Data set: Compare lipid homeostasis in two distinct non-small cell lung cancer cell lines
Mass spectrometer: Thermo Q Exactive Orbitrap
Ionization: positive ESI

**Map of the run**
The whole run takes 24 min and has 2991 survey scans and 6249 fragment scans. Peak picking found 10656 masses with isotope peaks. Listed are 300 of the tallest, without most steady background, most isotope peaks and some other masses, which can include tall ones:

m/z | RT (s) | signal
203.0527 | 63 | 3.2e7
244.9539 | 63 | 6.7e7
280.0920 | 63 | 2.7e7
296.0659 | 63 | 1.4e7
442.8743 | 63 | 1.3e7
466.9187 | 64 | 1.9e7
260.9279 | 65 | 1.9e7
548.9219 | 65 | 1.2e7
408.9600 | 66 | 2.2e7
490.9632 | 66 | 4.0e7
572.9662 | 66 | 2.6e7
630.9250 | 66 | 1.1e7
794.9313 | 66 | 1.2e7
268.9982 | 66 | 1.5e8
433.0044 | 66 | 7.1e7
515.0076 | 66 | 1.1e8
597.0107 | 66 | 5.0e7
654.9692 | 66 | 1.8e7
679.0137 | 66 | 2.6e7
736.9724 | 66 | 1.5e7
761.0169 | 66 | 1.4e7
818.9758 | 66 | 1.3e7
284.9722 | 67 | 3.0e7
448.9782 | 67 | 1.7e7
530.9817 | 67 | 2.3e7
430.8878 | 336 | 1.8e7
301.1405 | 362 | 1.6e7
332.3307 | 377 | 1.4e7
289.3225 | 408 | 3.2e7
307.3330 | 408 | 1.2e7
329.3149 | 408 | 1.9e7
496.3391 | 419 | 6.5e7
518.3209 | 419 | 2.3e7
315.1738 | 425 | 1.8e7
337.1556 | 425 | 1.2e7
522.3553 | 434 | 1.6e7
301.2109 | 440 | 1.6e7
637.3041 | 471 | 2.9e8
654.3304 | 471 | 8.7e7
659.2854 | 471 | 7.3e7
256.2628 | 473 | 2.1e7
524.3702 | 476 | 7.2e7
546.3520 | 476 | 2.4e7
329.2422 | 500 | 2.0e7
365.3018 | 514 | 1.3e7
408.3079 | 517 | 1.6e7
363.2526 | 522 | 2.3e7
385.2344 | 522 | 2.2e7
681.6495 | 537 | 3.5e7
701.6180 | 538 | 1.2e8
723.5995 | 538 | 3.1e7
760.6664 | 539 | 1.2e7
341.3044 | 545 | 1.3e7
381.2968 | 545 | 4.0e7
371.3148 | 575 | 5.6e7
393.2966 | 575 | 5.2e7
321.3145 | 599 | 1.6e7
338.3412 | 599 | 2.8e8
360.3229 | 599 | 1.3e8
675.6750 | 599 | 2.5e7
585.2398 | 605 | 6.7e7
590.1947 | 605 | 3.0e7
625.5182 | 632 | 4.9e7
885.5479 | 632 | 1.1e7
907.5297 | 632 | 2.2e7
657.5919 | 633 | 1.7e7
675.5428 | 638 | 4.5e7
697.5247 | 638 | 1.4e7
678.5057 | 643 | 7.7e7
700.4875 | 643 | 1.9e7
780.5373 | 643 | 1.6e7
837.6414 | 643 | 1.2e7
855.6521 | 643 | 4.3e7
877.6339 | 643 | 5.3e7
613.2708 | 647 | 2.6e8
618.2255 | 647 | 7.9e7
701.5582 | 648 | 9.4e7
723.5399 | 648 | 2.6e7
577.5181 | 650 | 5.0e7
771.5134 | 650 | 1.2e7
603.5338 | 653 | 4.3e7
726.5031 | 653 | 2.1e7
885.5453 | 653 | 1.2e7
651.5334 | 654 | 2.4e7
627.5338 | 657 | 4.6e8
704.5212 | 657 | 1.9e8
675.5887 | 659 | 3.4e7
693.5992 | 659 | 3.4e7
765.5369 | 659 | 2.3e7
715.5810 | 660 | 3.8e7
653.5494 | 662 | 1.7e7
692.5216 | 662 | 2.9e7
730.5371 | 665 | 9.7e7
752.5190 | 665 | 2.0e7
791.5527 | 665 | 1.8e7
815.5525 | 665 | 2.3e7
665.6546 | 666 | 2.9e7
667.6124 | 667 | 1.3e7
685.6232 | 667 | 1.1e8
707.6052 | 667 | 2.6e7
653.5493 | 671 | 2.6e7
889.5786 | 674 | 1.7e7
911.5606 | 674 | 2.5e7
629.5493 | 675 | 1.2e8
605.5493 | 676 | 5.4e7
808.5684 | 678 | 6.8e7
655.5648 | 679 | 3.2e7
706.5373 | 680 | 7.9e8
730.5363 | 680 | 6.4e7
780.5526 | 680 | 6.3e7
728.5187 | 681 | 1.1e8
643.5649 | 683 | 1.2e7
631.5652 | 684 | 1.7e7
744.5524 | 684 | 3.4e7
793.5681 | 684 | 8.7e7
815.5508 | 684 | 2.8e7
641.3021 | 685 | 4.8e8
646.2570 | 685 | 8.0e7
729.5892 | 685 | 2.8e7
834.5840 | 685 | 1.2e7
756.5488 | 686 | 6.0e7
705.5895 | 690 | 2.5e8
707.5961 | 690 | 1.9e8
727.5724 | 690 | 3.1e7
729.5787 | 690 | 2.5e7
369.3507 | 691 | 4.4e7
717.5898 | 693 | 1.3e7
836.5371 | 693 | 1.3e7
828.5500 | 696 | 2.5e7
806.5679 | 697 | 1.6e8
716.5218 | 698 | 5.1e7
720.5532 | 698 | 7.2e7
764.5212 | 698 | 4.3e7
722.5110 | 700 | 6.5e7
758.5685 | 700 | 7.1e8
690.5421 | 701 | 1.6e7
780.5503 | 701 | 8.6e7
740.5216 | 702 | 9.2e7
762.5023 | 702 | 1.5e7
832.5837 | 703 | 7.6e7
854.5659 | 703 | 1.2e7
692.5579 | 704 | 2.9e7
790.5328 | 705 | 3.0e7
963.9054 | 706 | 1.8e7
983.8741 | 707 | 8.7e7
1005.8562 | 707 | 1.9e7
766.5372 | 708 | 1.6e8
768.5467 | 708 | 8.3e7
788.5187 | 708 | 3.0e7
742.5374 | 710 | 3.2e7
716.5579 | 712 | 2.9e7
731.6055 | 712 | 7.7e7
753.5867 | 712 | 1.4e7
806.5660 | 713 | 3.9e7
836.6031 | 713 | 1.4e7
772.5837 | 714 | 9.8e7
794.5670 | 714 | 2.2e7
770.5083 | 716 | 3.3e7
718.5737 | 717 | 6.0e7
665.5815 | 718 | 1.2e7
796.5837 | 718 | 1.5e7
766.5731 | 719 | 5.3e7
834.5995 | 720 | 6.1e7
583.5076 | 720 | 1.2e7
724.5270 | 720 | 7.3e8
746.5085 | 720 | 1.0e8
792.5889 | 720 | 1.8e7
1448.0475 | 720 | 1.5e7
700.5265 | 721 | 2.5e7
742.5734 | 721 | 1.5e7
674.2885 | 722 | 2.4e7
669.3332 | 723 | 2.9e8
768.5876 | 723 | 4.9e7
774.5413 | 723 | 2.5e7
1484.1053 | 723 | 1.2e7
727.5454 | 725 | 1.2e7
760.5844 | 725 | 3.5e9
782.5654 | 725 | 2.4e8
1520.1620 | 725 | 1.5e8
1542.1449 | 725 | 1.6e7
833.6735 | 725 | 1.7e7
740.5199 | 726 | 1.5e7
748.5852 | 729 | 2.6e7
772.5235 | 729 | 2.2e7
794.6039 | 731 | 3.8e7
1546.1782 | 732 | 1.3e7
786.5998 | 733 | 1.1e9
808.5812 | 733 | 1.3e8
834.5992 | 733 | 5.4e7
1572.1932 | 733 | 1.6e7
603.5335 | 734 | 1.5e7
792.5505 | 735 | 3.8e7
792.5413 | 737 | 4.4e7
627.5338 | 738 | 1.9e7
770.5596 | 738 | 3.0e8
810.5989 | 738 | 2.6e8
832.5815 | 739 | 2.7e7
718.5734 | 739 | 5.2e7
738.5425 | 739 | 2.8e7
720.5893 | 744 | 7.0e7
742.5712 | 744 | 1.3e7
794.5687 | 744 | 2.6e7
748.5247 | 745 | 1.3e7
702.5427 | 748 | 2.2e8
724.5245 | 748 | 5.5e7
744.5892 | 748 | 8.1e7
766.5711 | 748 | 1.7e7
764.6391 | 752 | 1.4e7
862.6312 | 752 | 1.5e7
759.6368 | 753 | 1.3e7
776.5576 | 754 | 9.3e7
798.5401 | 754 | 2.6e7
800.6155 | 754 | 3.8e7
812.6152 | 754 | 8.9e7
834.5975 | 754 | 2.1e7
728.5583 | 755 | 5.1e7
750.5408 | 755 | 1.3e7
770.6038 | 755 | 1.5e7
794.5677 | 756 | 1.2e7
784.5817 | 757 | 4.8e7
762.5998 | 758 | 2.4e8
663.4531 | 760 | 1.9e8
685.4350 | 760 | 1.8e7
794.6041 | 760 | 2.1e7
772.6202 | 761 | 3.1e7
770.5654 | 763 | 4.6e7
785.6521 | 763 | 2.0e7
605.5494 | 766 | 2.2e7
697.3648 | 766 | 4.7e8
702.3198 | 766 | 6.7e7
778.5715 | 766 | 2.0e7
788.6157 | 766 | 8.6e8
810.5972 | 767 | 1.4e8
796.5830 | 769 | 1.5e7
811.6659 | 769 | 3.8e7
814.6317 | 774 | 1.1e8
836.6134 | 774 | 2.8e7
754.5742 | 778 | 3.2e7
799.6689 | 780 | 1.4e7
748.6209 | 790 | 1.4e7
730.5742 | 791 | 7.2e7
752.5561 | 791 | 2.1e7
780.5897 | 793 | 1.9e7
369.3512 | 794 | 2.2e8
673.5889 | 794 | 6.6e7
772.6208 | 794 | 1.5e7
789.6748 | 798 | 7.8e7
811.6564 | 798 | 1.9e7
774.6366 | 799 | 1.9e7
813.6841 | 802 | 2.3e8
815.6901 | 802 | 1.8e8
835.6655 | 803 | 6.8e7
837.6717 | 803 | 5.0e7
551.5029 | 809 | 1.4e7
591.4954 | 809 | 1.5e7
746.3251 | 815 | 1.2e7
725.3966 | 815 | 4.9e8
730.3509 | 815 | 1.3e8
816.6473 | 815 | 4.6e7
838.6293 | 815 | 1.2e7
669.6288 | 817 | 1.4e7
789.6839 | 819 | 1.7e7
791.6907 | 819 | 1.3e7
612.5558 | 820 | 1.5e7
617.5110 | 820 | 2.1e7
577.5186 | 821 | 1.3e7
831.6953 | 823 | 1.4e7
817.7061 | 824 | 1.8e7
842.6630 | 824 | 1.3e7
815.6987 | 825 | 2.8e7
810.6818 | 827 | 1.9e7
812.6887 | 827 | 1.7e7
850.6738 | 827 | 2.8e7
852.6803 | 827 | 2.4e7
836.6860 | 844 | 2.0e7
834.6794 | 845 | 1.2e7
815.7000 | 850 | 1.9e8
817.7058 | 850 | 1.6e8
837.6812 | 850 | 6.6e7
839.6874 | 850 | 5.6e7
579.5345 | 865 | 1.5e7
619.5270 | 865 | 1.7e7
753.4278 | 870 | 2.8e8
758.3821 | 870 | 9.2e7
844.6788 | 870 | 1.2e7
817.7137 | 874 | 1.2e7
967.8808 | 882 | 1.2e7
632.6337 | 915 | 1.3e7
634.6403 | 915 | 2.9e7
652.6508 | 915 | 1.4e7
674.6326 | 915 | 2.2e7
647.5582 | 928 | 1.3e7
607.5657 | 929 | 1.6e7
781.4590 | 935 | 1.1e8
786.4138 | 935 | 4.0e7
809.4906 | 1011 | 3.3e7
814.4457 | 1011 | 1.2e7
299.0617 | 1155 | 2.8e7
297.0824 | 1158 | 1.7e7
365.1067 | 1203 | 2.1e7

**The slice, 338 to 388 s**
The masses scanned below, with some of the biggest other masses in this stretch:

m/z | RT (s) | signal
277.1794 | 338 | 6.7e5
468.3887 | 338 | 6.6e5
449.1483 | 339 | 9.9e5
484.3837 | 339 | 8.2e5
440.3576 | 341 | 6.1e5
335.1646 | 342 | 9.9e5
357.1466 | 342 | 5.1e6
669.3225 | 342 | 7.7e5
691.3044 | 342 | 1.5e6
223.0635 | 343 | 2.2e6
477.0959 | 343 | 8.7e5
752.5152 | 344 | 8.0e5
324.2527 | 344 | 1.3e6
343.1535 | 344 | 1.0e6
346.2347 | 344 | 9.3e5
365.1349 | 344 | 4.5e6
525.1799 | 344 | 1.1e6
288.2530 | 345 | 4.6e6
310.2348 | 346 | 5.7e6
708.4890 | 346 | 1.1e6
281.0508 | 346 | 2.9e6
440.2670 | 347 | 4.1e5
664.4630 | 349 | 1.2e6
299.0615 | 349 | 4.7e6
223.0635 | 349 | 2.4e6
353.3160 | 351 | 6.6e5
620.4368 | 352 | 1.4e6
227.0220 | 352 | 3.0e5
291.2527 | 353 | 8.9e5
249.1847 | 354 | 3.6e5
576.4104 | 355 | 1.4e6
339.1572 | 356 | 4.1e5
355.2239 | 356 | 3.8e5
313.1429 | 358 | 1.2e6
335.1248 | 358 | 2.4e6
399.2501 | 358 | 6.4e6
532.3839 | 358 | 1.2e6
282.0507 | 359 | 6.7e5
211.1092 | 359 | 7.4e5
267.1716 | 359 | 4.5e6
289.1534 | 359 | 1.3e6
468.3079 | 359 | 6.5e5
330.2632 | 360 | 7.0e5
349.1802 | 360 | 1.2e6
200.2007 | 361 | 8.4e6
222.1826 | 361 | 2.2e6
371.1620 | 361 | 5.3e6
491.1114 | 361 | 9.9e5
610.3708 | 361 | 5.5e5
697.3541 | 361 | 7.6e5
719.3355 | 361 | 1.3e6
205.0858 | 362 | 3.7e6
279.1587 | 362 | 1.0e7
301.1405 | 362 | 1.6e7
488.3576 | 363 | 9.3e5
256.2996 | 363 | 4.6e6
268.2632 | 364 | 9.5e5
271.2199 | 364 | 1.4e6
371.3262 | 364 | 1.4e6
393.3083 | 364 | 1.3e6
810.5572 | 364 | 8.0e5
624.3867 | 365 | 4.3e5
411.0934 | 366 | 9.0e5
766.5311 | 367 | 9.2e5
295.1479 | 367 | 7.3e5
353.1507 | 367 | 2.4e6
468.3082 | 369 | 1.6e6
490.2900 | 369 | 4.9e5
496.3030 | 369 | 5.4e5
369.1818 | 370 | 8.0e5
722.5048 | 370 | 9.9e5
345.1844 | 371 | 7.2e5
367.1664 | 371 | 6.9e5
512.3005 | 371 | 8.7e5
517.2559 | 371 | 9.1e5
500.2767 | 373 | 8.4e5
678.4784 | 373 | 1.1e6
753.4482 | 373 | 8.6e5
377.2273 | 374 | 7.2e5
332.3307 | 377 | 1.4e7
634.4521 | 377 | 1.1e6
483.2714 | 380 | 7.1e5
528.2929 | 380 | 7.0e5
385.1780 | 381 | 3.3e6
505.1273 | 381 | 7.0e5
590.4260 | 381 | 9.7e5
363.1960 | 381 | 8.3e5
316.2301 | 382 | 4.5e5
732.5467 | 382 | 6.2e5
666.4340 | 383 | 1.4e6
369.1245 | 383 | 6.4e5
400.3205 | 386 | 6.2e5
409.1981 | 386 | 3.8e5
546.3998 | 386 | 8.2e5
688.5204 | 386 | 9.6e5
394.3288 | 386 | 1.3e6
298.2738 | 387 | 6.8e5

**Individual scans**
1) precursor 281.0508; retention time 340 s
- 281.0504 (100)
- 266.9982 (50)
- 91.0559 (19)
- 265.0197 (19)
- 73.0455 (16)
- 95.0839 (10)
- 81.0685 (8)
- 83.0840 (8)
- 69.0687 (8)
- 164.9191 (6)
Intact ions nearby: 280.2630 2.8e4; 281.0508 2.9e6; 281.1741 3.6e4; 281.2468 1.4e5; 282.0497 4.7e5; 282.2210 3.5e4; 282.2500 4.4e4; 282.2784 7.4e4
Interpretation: Reads as siloxane background ion.

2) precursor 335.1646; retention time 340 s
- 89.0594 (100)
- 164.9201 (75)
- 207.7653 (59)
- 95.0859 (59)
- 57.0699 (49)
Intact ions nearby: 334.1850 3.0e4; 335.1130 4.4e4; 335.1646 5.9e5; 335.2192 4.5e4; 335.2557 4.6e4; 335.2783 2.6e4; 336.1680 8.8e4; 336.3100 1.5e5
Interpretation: [M+Na]+ of C17H28O3S; probably 4-undecylbenzenesulfonic acid, CCCCCCCCCCCc1ccc(S(=O)(=O)O)cc1 or a near isomer. This scan alone may not settle the call.
Fragment ions:
- 95.0859 C7H11+
- 57.0699 C4H9+

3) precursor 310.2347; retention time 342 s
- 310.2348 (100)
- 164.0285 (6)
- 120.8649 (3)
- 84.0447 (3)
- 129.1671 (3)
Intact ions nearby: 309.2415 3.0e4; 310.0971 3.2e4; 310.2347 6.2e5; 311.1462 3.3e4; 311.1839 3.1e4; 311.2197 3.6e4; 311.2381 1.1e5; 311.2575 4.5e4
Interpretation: Ion formula C16H33NNaO3+; adduct and structure open. Another ion of the same compound would help confirm this.

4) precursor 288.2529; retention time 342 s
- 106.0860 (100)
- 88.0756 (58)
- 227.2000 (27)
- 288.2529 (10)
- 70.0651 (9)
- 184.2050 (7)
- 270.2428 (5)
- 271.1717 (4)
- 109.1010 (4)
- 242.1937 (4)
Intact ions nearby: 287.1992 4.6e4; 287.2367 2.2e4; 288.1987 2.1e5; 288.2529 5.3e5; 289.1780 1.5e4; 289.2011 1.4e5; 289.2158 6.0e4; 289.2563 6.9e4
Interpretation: Putatively Lauryl diethanolamide (C16H33NO3, [M+H]+): CCCCCCCCCCCC(=O)N(CCO)CCO The spectrum does not place double bonds or branches.
Fragment ions:
- 288.2529 C16H34NO3+ precursor
- 270.2428 C16H32NO2+ loss of H2O
- 227.2000 C14H27O2+ loss of C2H7NO
- 109.1010 C8H13+
- 106.0860 C4H12NO2+ loss of C12H22O
- 88.0756 C4H10NO+
- 70.0651 C4H8N+

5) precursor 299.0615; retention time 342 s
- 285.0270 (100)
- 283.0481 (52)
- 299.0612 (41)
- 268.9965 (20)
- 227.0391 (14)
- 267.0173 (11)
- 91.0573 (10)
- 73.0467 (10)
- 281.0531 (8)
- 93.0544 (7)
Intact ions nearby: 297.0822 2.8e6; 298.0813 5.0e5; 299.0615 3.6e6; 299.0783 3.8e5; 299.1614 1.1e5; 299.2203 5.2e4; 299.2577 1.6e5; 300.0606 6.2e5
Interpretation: Low-mass fragments fit 93.0544 C3H9O3+.

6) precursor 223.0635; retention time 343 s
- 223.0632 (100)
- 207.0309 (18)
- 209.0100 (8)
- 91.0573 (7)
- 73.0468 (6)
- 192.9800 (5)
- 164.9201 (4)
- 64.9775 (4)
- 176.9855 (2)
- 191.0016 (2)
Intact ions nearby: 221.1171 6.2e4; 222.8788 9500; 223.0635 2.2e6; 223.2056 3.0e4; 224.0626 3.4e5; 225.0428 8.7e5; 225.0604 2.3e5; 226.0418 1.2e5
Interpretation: Reads as siloxane background ion.

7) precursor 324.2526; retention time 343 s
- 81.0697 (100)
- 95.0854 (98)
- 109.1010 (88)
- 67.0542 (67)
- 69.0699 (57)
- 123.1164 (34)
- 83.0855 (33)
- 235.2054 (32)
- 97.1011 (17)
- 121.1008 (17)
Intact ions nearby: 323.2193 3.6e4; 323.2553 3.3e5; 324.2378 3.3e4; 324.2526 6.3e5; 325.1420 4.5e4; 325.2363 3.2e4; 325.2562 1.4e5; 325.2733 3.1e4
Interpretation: Ion formula C19H34NO3+; adduct and structure open.
Fragment ions:
- 235.2054 C16H27O+ loss of C3H7NO2
- 123.1164 C9H15+
- 121.1008 C9H13+
- 109.1010 C8H13+
- 97.1011 C7H13+
- 95.0854 C7H11+
- 83.0855 C6H11+
- 81.0697 C6H9+
- 69.0699 C5H9+
- 67.0542 C5H7+

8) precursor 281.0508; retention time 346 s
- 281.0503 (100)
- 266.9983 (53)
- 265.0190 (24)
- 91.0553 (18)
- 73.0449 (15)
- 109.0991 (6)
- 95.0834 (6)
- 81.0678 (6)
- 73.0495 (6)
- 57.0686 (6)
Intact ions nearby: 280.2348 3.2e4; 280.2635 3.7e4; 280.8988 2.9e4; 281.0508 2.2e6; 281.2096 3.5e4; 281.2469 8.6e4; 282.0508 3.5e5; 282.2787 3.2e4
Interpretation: Reads as siloxane background ion.

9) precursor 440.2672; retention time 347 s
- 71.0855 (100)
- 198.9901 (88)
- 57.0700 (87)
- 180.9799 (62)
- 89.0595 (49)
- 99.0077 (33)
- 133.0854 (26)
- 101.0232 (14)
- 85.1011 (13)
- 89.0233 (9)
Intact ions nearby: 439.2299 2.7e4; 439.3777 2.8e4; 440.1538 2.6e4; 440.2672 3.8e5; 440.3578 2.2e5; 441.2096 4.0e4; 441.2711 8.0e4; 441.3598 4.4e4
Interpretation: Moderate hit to Docusate, CCCCC(CC)COC(=O)CC(C(=O)OCC(CC)CCCC)S(=O)(=O)O; C20H38O7S as [M+NH4]+. The formula is firmer than the structure.
Fragment ions:
- 198.9901 C4H7O7S+
- 180.9799 C4H5O6S+
- 101.0232 C4H5O3+
- 99.0077 C4H3O3+
- 71.0855 C5H11+
- 57.0700 C4H9+

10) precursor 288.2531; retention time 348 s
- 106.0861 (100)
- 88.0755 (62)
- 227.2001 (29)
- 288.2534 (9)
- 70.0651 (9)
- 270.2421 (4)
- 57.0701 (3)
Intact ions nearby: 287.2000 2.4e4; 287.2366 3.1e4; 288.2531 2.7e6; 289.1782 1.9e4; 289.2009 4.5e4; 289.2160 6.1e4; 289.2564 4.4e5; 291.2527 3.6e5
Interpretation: [M+H]+, C16H33NO3, N(CCO)(CCO)C(=O)CCCCCCCCCCC, Lauryl diethanolamide [level 2] Chain isomers are possible.
Fragment ions:
- 288.2534 C16H34NO3+ precursor
- 270.2421 C16H32NO2+ loss of H2O
- 227.2001 C14H27O2+ loss of C2H7NO
- 106.0861 C4H12NO2+ loss of C12H22O
- 88.0755 C4H10NO+
- 70.0651 C4H8N+
- 57.0701 C4H9+

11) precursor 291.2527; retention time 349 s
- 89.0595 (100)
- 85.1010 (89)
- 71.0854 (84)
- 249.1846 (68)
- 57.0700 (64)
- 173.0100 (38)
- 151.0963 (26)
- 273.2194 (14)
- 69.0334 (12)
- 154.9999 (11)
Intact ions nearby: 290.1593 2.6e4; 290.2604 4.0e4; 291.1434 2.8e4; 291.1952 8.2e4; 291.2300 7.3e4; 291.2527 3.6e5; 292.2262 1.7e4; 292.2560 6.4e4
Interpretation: [M+H]+ of C16H34O4; a weak lead is 2-[2-(2-decoxyethoxy)ethoxy]ethanol, CCCCCCCCCCOCCOCCOCCO or something close to it.
Fragment ions:
- 151.0963 C6H15O4+ loss of C10H20
- 85.1010 C6H13+
- 71.0854 C5H11+
- 69.0334 C4H5O+
- 57.0700 C4H9+

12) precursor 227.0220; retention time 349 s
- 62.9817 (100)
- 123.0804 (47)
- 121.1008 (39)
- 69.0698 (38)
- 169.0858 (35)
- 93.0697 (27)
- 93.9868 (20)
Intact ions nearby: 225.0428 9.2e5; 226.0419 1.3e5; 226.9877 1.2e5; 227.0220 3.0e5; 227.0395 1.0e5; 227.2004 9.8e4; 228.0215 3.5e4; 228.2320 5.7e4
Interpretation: Low-mass fragments fit 69.0698 C5H9+. The spectrum may be mixed.

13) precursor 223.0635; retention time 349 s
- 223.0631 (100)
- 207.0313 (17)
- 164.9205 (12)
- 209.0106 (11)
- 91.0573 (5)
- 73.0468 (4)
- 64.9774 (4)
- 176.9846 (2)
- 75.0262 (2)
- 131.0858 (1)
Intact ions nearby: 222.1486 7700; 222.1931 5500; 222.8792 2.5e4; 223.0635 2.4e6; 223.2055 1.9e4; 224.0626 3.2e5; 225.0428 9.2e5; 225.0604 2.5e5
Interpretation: Reads as siloxane background ion.

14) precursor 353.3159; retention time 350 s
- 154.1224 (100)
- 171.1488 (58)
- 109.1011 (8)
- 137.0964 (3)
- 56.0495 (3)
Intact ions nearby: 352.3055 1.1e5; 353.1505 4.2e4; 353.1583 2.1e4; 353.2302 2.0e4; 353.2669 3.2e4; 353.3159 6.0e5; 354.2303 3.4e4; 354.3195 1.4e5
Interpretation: Ion C21H41N2O2+, likely [M+H]+ of C21H40N2O2; structure open.
Fragment ions:
- 171.1488 C9H19N2O+ loss of C12H22O
- 154.1224 C9H16NO+ loss of C12H25NO
- 109.1011 C8H13+

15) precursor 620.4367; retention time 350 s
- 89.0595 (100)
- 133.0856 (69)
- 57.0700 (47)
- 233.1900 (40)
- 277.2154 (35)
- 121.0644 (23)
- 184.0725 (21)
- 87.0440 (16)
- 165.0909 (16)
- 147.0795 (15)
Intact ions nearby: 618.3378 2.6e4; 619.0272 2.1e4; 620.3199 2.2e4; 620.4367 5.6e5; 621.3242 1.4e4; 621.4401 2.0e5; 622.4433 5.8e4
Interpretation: [M+NH4]+ of C32H58O10; a weak lead is CCCCCCCCc1ccc(OCCOCCOCCOCCOCCOCCOCCOCCOCCO)cc1 or something close to it.
Fragment ions:
- 277.2154 C18H29O2+
- 233.1900 C16H25O+
- 165.0909 C10H13O2+
- 147.0795 C10H11O+
- 133.0856 C6H13O3+
- 121.0644 C8H9O+
- 89.0595 C4H9O2+
- 87.0440 C4H7O2+
- 57.0700 C4H9+

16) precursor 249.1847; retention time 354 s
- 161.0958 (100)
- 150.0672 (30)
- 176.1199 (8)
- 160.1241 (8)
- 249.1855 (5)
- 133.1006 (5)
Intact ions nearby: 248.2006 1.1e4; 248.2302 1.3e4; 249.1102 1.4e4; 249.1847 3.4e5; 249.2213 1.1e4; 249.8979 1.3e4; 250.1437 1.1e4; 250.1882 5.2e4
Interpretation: Ion formula C16H25O2+; adduct and structure open.
Fragment ions:
- 249.1855 C16H25O2+ precursor
- 161.0958 C11H13O+ loss of C5H12O
- 150.0672 C9H10O2+•
- 133.1006 C10H13+ loss of C6H12O2

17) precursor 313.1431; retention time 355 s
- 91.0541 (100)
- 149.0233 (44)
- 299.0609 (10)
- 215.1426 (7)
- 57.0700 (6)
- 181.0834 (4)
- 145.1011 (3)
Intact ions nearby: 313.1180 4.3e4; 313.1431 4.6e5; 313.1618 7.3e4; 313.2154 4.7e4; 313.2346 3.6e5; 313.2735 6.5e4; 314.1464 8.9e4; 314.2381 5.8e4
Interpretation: Benzyl butyl phthalate, CCCCOC(=O)c1ccccc1C(=O)OCc1ccccc1 or a close isomer (C19H20O4, [M+H]+).
Fragment ions:
- 215.1426 C15H19O+ loss of C4H2O3
- 149.0233 C8H5O3+ loss of C11H16O
- 91.0541 C7H7+
- 57.0700 C4H9+

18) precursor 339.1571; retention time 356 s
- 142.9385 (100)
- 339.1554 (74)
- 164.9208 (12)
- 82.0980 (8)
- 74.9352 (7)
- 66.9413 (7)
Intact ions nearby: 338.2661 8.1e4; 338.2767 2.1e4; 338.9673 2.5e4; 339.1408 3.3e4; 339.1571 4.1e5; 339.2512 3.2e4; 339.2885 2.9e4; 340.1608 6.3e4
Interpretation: Ion formula C14H28O7P+; adduct and structure open. May be an in-source fragment. Some main peaks are unassigned, so the spectrum may be mixed.

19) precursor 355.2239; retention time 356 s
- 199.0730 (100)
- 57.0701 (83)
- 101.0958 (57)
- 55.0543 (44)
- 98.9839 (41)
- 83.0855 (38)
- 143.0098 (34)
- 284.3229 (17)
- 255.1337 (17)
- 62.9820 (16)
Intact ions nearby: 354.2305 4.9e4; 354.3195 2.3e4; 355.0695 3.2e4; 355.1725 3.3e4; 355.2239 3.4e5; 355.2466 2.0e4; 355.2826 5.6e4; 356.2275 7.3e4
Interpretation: Ion C16H36O6P+, likely [M+H]+ of C16H35O6P; structure open.
Fragment ions:
- 199.0730 C6H16O5P+ loss of C10H20O
- 143.0098 C2H8O5P+
- 101.0958 C6H13O+
- 98.9839 H4O4P+
- 83.0855 C6H11+
- 57.0701 C4H9+
- 55.0543 C4H7+
Possible structures for C16H35O6P [M+H]+ (probability):
- CCCCOCCOP(=O)(OCCCC)OCCOCCCC (in silico): 22%
- other: 78%

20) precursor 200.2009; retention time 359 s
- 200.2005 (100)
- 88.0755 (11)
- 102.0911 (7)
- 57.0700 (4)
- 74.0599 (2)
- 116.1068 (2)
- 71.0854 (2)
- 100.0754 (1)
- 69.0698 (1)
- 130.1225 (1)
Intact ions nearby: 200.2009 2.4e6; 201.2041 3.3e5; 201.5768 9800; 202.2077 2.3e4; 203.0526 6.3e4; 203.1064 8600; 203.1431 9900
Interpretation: Ion formula C12H26NO+; adduct and structure open.
Fragment ions:
- 200.2005 C12H26NO+ precursor
- 130.1225 C7H16NO+ loss of C5H10
- 116.1068 C6H14NO+ loss of C6H12
- 102.0911 C5H12NO+ loss of C7H14
- 100.0754 C5H10NO+ loss of C7H16
- 88.0755 C4H10NO+ loss of C8H16
- 74.0599 C3H8NO+ loss of C9H18
- 71.0854 C5H11+ loss of C7H15NO
- 69.0698 C5H9+ loss of C7H17NO
- 57.0700 C4H9+ loss of C8H17NO

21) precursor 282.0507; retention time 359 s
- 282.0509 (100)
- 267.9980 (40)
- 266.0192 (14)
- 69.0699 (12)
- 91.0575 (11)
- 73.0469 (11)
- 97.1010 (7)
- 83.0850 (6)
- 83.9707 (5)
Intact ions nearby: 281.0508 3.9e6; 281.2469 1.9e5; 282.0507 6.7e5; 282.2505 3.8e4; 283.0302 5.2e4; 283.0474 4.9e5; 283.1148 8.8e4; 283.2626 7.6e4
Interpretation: Low-mass fragments fit 69.0699 C5H9+.

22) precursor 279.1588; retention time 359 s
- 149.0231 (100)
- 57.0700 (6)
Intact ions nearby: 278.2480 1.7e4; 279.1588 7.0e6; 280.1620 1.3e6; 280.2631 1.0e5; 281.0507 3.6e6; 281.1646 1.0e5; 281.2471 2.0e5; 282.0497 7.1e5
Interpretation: [M+H]+ of C16H22O4; a weak lead is Dibutyl phthalate, CCCCOC(=O)c1ccccc1C(=O)OCCCC or something close to it.
Fragment ions:
- 149.0231 C8H5O3+ loss of C8H18O
- 57.0700 C4H9+
Possible structures for C16H22O4 [M+H]+ (probability):
- Dibutyl phthalate, CCCCOC(=O)c1ccccc1C(=O)OCCCC: 41%
- Diisobutyl phthalate, CC(C)COC(=O)c1ccccc1C(=O)OCC(C)C: 10%
- Octyl hydrogen phthalate, CCCCCCCCOC(=O)c1ccccc1C(=O)O: 8%
- other: 41%

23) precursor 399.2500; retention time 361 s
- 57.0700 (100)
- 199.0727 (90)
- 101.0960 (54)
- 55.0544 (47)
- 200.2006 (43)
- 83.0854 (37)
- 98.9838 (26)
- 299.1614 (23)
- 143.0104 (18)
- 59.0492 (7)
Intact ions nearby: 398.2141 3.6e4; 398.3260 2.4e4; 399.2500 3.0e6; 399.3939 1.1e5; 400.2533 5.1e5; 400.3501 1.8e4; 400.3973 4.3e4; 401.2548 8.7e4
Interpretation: C18H39O7P, seen as [M+H]+; assigned to Tri(butoxyethyl)phosphate, CCCCOCCOP(=O)(OCCOCCCC)OCCOCCCC.
Fragment ions:
- 299.1614 C12H28O6P+ loss of C6H12O
- 199.0727 C6H16O5P+
- 143.0104 C2H8O5P+
- 101.0960 C6H13O+
- 98.9838 H4O4P+
- 83.0854 C6H11+
- 59.0492 C3H7O+
- 57.0700 C4H9+
- 55.0544 C4H7+
Possible structures for C18H39O7P [M+H]+ (probability):
- Tri(butoxyethyl)phosphate, CCCCOCCOP(=O)(OCCOCCCC)OCCOCCCC: 95%
- other: 5%

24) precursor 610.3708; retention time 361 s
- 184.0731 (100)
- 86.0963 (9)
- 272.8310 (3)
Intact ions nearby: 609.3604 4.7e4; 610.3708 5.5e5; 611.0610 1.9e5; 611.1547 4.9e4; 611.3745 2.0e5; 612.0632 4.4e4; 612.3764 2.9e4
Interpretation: Tentatively the lipid PC 21:1;O2 (C29H56NO10P, [M+H]+).
Fragment ions:
- 184.0731 C5H15NO4P+
- 86.0963 C5H12N+

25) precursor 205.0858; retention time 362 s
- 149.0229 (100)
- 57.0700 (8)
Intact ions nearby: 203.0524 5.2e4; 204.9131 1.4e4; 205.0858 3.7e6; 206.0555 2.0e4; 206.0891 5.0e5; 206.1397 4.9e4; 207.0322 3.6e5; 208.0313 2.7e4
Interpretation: Ion formula C12H13O3+; adduct and structure open.
Fragment ions:
- 149.0229 C8H5O3+ loss of C4H8
- 57.0700 C4H9+ loss of C8H4O3

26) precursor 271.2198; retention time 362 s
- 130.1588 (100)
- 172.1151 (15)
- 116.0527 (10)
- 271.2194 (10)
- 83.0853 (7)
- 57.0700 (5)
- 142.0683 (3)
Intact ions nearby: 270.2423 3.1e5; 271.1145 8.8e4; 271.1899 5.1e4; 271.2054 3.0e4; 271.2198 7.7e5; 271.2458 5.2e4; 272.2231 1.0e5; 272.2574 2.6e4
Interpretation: Ion C15H31N2S+, likely [M+H]+ of C15H30N2S; structure open. Class: Thioureas.
Fragment ions:
- 271.2194 C15H31N2S+ precursor
- 172.1151 C9H18NS+ loss of C6H13N
- 130.1588 C8H20N+ loss of C7H11NS
- 116.0527 C5H10NS+ loss of C10H21N
- 83.0853 C6H11+ loss of C9H20N2S
- 57.0700 C4H9+
Possible structures for C15H30N2S [M+H]+ (probability):
- 1,1-dibutyl-3-cyclohexylthiourea, CCCCN(CCCC)C(=S)NC1CCCCC1: 36%
- 3-cyclohexyl-1,1-bis(2-methylpropyl)thiourea, CC(C)CN(CC(C)C)C(=S)NC1CCCCC1: 15%
- other: 49%

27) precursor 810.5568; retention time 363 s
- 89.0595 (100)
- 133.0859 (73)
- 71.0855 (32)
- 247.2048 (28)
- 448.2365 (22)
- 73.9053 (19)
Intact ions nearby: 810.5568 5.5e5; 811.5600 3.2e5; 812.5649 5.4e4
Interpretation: Ion formula C41H80NO14+; adduct and structure open.
Fragment ions:
- 448.2365 C17H38NO12+
- 247.2048 C17H27O+
- 133.0859 C6H13O3+
- 89.0595 C4H9O2+
- 71.0855 C5H11+

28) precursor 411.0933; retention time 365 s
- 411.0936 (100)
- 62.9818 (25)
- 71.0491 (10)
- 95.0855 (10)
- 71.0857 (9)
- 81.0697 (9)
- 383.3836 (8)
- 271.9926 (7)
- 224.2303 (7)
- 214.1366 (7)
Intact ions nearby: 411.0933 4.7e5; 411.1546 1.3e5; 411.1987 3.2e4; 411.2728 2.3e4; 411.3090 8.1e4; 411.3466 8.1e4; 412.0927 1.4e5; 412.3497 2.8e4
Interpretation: Low-mass fragments fit 95.0855 C7H11+, 81.0697 C6H9+, 71.0857 C5H11+, 71.0491 C4H7O+.

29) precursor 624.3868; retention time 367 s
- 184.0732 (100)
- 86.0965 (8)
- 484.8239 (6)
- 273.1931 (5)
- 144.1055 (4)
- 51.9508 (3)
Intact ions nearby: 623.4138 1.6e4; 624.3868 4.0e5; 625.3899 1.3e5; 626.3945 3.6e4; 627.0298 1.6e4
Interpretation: Best ion formula, uncertain: C30H59NO10P+.
Fragment ions:
- 184.0732 C5H15NO4P+
- 86.0965 C5H12N+

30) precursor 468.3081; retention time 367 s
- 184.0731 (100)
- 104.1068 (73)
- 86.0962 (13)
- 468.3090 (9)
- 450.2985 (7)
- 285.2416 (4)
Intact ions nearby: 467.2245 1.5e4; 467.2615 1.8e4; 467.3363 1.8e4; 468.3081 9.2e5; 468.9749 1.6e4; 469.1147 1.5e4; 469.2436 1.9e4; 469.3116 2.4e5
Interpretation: Lipid: LPC 14:0 (C22H46NO7P, [M+H]+).
Fragment ions:
- 468.3090 C22H47NO7P+ precursor
- 450.2985 C22H45NO6P+ loss of H2O
- 184.0731 C5H15NO4P+
- 104.1068 C5H14NO+
- 86.0962 C5H12N+

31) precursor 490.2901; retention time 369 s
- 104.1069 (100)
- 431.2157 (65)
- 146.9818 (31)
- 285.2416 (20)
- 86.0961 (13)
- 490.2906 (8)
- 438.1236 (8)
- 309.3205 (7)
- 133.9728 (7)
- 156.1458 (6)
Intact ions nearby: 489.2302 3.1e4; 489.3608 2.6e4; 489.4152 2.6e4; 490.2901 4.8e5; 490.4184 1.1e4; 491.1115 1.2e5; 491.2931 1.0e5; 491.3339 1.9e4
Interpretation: Comes out with scan 30, and the two masses fit one molecule, C22H46NO7P, as [M+H]+ there and [M+Na]+ here. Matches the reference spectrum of LPC 14:0: C22H46NO7P, ion [M+Na]+.
Fragment ions:
- 490.2906 C22H46NNaO7P+ precursor
- 431.2157 C19H37NaO7P+ loss of C3H9N
- 285.2416 C17H33O3+
- 146.9818 C2H5NaO4P+
- 104.1069 C5H14NO+
- 86.0961 C5H12N+

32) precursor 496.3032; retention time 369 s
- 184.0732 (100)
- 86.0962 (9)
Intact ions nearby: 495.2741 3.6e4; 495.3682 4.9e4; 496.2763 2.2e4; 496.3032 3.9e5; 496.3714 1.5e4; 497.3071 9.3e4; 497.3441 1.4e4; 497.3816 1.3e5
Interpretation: Ion formula C23H47NO8P+; adduct and structure open.
Fragment ions:
- 184.0732 C5H15NO4P+
- 86.0962 C5H12N+

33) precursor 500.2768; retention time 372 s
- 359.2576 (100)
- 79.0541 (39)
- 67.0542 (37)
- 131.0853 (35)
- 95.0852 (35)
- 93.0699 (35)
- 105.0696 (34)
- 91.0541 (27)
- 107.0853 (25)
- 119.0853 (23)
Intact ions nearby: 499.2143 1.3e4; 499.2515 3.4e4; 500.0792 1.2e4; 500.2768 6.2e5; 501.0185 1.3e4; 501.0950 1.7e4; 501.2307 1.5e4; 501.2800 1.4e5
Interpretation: Lipid: LPE 20:5 (C25H42NO7P, [M+H]+).
Fragment ions:
- 359.2576 C23H35O3+ loss of C2H8NO4P
- 131.0853 C10H11+
- 119.0853 C9H11+
- 107.0853 C8H11+
- 105.0696 C8H9+
- 95.0852 C7H11+
- 93.0699 C7H9+
- 91.0541 C7H7+
- 79.0541 C6H7+
- 67.0542 C5H7+

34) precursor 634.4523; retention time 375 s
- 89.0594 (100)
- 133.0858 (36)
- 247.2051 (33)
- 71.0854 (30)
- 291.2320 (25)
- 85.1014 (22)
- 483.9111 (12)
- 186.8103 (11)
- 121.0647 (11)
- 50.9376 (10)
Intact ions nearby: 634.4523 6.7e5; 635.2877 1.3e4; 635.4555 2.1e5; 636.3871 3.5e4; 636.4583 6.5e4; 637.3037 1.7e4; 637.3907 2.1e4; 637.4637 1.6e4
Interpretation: Formula C33H60O10, ion [M+NH4]+. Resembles Nonoxynol-9 (CCCCCCCCCc1ccc(OCCOCCOCCOCCOCCOCCOCCOCCOCCO)cc1) but not peak for peak; possibly an isomer.
Fragment ions:
- 291.2320 C19H31O2+
- 247.2051 C17H27O+
- 133.0858 C6H13O3+
- 121.0647 C8H9O+
- 89.0594 C4H9O2+
- 85.1014 C6H13+
- 71.0854 C5H11+

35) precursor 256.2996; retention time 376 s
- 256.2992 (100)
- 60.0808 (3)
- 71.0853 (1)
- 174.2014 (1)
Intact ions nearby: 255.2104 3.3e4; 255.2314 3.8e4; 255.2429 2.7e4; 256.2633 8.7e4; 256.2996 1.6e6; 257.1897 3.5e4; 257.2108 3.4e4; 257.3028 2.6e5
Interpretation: Ion formula C17H38N+; adduct and structure open.
Fragment ions:
- 256.2992 C17H38N+ precursor
- 71.0853 C5H11+ loss of C12H27N
- 60.0808 C3H10N+ loss of C14H28

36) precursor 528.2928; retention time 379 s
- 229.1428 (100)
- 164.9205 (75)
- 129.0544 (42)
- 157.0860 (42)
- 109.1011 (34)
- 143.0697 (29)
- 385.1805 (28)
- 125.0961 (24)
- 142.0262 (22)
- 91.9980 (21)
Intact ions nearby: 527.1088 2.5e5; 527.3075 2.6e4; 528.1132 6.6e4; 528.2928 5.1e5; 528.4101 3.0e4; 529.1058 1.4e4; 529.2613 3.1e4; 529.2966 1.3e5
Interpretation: Low-mass fragments fit 157.0860 C8H13O3+, 143.0697 C7H11O3+, 129.0544 C6H9O3+, 125.0961 C8H13O+, 109.1011 C8H13+.

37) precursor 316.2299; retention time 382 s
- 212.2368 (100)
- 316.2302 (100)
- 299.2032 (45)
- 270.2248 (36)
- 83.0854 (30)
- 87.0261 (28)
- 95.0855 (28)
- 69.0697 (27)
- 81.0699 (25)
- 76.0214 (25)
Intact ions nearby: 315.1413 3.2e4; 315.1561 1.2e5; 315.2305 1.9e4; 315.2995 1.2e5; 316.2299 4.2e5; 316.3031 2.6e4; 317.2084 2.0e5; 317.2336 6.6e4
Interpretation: Ion C17H34NO2S+, likely [M+H]+ of C17H33NO2S; structure open. Class: Carboxylic acids and derivatives.
Fragment ions:
- 316.2302 C17H34NO2S+ precursor
- 299.2032 C17H31O2S+ loss of NH3
- 270.2248 C16H32NS+ loss of CH2O2
- 212.2368 C14H30N+ loss of C3H4O2S
- 95.0855 C7H11+
- 87.0261 C4H7S+
- 83.0854 C6H11+
- 81.0699 C6H9+
- 76.0214 C2H6NS+
- 69.0697 C5H9+
Possible structures for C17H33NO2S [M+H]+ (probability):
- 2-tridecyl-1,3-thiazolidine-4-carboxylic acid, CCCCCCCCCCCCCC1NC(C(=O)O)CS1: 42%
- other: 58%

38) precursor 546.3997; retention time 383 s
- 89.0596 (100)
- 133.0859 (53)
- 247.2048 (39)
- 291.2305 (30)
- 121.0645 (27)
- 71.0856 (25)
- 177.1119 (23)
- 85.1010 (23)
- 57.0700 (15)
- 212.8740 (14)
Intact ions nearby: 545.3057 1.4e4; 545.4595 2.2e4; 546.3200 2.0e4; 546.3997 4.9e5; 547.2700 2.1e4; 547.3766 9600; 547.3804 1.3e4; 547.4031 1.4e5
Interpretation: Ion C29H56NO8+, likely [M+NH4]+ of C29H52O8; structure open.
Fragment ions:
- 291.2305 C19H31O2+
- 247.2048 C17H27O+
- 121.0645 C8H9O+
- 85.1010 C6H13+
- 71.0856 C5H11+
- 57.0700 C4H9+
Possible structures for C29H52O8 [M+NH4]+ (probability):
- CCCCCCCCCc1ccc(OCCOCCOCCOCCOCCOCCOCCO)cc1: 49%
- CCCCCCC(C)(C)c1ccc(OCCOCCOCCOCCOCCOCCOCCO)cc1: 6%
- CCC(C)CCC(CC)c1ccc(OCCOCCOCCOCCOCCOCCOCCO)cc1: 5%
- CC(C)CCCCCCc1ccc(OCCOCCOCCOCCOCCOCCOCCO)cc1: 3%
- other: 37%

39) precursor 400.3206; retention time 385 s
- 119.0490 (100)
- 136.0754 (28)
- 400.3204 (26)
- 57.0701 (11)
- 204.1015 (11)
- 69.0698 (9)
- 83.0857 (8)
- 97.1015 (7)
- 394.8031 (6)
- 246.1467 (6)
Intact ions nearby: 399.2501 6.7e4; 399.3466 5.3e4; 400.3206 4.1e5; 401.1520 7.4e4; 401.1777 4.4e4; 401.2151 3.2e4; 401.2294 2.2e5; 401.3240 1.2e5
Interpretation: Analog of FA 18:1 amide of phenethylamine; mass difference +13.9793, +O -H2. That gives C26H41NO2 ([M+H]+). Suggests CH2 oxidized to a carbonyl. Treat the relationship as a lead only.
Fragment ions:
- 400.3204 C26H42NO2+ precursor
- 204.1015 C12H14NO2+ loss of C14H28
- 136.0754 C8H10NO+
- 119.0490 C8H7O+
- 97.1015 C7H13+
- 83.0857 C6H11+

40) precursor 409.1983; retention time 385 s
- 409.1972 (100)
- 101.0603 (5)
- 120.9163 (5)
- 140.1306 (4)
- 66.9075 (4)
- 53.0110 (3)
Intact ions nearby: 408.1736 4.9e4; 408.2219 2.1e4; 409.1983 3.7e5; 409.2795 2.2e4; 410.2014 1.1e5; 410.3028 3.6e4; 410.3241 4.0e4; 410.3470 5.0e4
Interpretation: Best ion formula, uncertain: C23H30NaO5+.

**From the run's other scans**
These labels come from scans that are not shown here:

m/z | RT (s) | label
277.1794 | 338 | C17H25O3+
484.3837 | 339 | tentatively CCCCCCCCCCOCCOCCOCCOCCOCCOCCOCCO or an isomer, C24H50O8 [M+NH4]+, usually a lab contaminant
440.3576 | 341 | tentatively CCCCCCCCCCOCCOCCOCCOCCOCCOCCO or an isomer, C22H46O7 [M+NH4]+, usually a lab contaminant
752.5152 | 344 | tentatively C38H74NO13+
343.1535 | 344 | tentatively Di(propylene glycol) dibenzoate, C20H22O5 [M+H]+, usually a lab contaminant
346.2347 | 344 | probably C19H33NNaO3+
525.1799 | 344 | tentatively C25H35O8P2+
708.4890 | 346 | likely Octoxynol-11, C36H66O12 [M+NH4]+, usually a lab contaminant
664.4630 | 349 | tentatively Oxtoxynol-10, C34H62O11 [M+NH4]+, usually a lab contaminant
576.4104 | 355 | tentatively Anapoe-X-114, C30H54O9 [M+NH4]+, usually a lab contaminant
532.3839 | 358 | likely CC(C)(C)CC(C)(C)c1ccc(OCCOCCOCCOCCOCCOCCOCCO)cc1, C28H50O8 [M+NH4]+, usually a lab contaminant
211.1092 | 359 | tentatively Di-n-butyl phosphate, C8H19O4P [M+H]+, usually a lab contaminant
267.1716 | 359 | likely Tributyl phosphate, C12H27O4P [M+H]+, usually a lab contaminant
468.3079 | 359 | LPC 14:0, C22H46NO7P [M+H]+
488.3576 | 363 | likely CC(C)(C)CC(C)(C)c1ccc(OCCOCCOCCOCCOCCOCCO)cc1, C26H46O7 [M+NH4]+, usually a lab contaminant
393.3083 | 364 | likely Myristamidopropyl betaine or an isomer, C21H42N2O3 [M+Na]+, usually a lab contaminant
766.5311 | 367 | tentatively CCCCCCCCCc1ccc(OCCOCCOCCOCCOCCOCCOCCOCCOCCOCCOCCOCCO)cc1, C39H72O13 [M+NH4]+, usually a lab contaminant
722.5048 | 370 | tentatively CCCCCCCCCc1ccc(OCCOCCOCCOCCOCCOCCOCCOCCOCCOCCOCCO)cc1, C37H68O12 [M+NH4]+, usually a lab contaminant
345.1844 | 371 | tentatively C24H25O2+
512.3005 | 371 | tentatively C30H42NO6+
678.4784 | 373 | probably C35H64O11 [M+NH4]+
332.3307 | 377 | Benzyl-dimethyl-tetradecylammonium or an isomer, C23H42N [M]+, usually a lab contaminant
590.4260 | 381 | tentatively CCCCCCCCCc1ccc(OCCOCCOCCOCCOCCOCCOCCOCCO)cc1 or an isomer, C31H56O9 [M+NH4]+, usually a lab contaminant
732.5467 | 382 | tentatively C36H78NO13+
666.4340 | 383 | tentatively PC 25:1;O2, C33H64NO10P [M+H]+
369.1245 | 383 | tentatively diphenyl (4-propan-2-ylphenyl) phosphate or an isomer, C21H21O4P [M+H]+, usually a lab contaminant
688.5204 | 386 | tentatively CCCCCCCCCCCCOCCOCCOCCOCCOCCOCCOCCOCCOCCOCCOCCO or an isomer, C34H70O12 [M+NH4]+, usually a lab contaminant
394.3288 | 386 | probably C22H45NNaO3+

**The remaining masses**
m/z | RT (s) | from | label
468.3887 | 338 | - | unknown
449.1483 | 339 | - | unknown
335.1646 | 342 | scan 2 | likely 4-undecylbenzenesulfonic acid or an isomer, C17H28O3S [M+Na]+, usually a lab contaminant
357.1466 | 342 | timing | probably [M+2Na-H]+ of the molecule that gives 335.1646 (likely 4-undecylbenzenesulfonic acid or an isomer), usually a lab contaminant
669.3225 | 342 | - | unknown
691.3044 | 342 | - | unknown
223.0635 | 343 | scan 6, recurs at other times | probably a siloxane background ion (perhaps background, or a peak's tail)
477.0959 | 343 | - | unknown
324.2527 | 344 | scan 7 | C19H34NO3+
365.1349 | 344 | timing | probably [M+Na]+ of the molecule that gives 343.1535 (tentatively Di(propylene glycol) dibenzoate), usually a lab contaminant
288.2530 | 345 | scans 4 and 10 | putatively Lauryl diethanolamide or an isomer, C16H33NO3 [M+H]+, usually a lab contaminant
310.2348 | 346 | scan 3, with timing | probably [M+Na]+ of the molecule that gives 288.2530 (putatively Lauryl diethanolamide or an isomer), usually a lab contaminant
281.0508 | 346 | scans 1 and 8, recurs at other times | probably a siloxane background ion (perhaps background, or a peak's tail)
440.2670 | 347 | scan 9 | tentatively Docusate or an isomer, C20H38O7S [M+NH4]+, usually a lab contaminant
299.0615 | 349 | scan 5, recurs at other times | unknown (perhaps background, or a peak's tail)
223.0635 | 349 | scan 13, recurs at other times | probably a siloxane background ion (perhaps background, or a peak's tail)
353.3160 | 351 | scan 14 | probably C21H40N2O2 [M+H]+
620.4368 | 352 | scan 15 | tentatively CCCCCCCCc1ccc(OCCOCCOCCOCCOCCOCCOCCOCCOCCO)cc1 or an isomer, C32H58O10 [M+NH4]+, usually a lab contaminant
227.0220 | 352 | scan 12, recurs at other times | unknown (perhaps background, or a peak's tail)
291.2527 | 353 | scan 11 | tentatively 2-[2-(2-decoxyethoxy)ethoxy]ethanol or an isomer, C16H34O4 [M+H]+, usually a lab contaminant
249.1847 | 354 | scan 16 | C16H25O2+
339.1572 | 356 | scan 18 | probably C14H28O7P+ (the spectrum may be mixed)
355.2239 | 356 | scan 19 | probably C16H35O6P [M+H]+
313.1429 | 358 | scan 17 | Benzyl butyl phthalate or an isomer, C19H20O4 [M+H]+, usually a lab contaminant
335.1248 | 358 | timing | probably [M+Na]+ of the molecule that gives 313.1429 (Benzyl butyl phthalate or an isomer), usually a lab contaminant
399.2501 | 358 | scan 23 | Tri(butoxyethyl)phosphate, C18H39O7P [M+H]+, usually a lab contaminant
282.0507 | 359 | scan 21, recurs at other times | unknown (perhaps background, or a peak's tail)
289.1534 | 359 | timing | probably [M+Na]+ of the molecule that gives 267.1716 (likely Tributyl phosphate), usually a lab contaminant
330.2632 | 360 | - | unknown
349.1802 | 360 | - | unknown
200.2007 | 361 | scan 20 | C12H26NO+
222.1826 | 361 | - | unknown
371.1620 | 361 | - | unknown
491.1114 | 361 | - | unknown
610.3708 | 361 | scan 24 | tentatively PC 21:1;O2, C29H56NO10P [M+H]+
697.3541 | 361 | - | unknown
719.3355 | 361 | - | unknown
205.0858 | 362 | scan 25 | C12H13O3+
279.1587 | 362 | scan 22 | tentatively Dibutyl phthalate or an isomer, C16H22O4 [M+H]+, usually a lab contaminant
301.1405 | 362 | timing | probably [M+Na]+ of the molecule that gives 279.1587 (tentatively Dibutyl phthalate or an isomer), usually a lab contaminant
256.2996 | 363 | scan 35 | C17H38N+
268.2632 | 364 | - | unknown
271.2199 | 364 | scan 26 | probably C15H30N2S [M+H]+
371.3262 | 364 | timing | probably [M+H]+ of the molecule that gives 393.3083 (likely Myristamidopropyl betaine or an isomer), usually a lab contaminant
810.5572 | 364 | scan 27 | C41H80NO14+
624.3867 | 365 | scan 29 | tentatively C30H59NO10P+
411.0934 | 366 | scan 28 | unknown
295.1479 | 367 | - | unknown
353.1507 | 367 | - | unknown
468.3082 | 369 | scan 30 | LPC 14:0, C22H46NO7P [M+H]+
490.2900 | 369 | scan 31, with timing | probably [M+Na]+ of the molecule that gives 468.3082 (LPC 14:0)
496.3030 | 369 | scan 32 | C23H47NO8P+
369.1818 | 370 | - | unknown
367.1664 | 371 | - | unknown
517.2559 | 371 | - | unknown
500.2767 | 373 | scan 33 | LPE 20:5, C25H42NO7P [M+H]+
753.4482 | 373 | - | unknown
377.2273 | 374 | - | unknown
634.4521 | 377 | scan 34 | tentatively Nonoxynol-9 or an isomer, C33H60O10 [M+NH4]+, usually a lab contaminant
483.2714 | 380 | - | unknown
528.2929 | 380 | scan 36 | unknown
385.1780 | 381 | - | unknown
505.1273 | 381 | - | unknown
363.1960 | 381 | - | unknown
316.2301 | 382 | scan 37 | probably C17H33NO2S [M+H]+
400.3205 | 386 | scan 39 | probably C26H41NO2 [M+H]+
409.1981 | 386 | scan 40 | tentatively C23H30NaO5+
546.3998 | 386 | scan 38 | probably C29H52O8 [M+NH4]+
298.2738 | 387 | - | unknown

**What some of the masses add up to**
- At 342 s, 2 masses probably come from one molecule, likely 4-undecylbenzenesulfonic acid or an isomer (C17H28O3S), usually a lab contaminant: 335.1646 [M+Na]+ and 357.1466 [M+2Na-H]+.
- At 344 s, 2 masses probably come from one molecule, tentatively Di(propylene glycol) dibenzoate (C20H22O5), usually a lab contaminant: 343.1535 [M+H]+ and 365.1349 [M+Na]+.
- At 345 s, 2 masses probably come from one molecule, putatively Lauryl diethanolamide or an isomer (C16H33NO3), usually a lab contaminant: 288.2530 [M+H]+ and 310.2348 [M+Na]+.
- At 358 s, 2 masses probably come from one molecule, Benzyl butyl phthalate or an isomer (C19H20O4), usually a lab contaminant: 313.1429 [M+H]+ and 335.1248 [M+Na]+.
- At 359 s, 2 masses probably come from one molecule, likely Tributyl phosphate (C12H27O4P), usually a lab contaminant: 267.1716 [M+H]+ and 289.1534 [M+Na]+.
- At 362 s, 2 masses probably come from one molecule, tentatively Dibutyl phthalate or an isomer (C16H22O4), usually a lab contaminant: 279.1587 [M+H]+ and 301.1405 [M+Na]+.
- At 364 s, 2 masses probably come from one molecule, likely Myristamidopropyl betaine or an isomer (C21H42N2O3), usually a lab contaminant: 393.3083 [M+Na]+ and 371.3262 [M+H]+.
- At 369 s, 2 masses probably come from one molecule, LPC 14:0 (C22H46NO7P): 468.3082 [M+H]+ and 490.2900 [M+Na]+.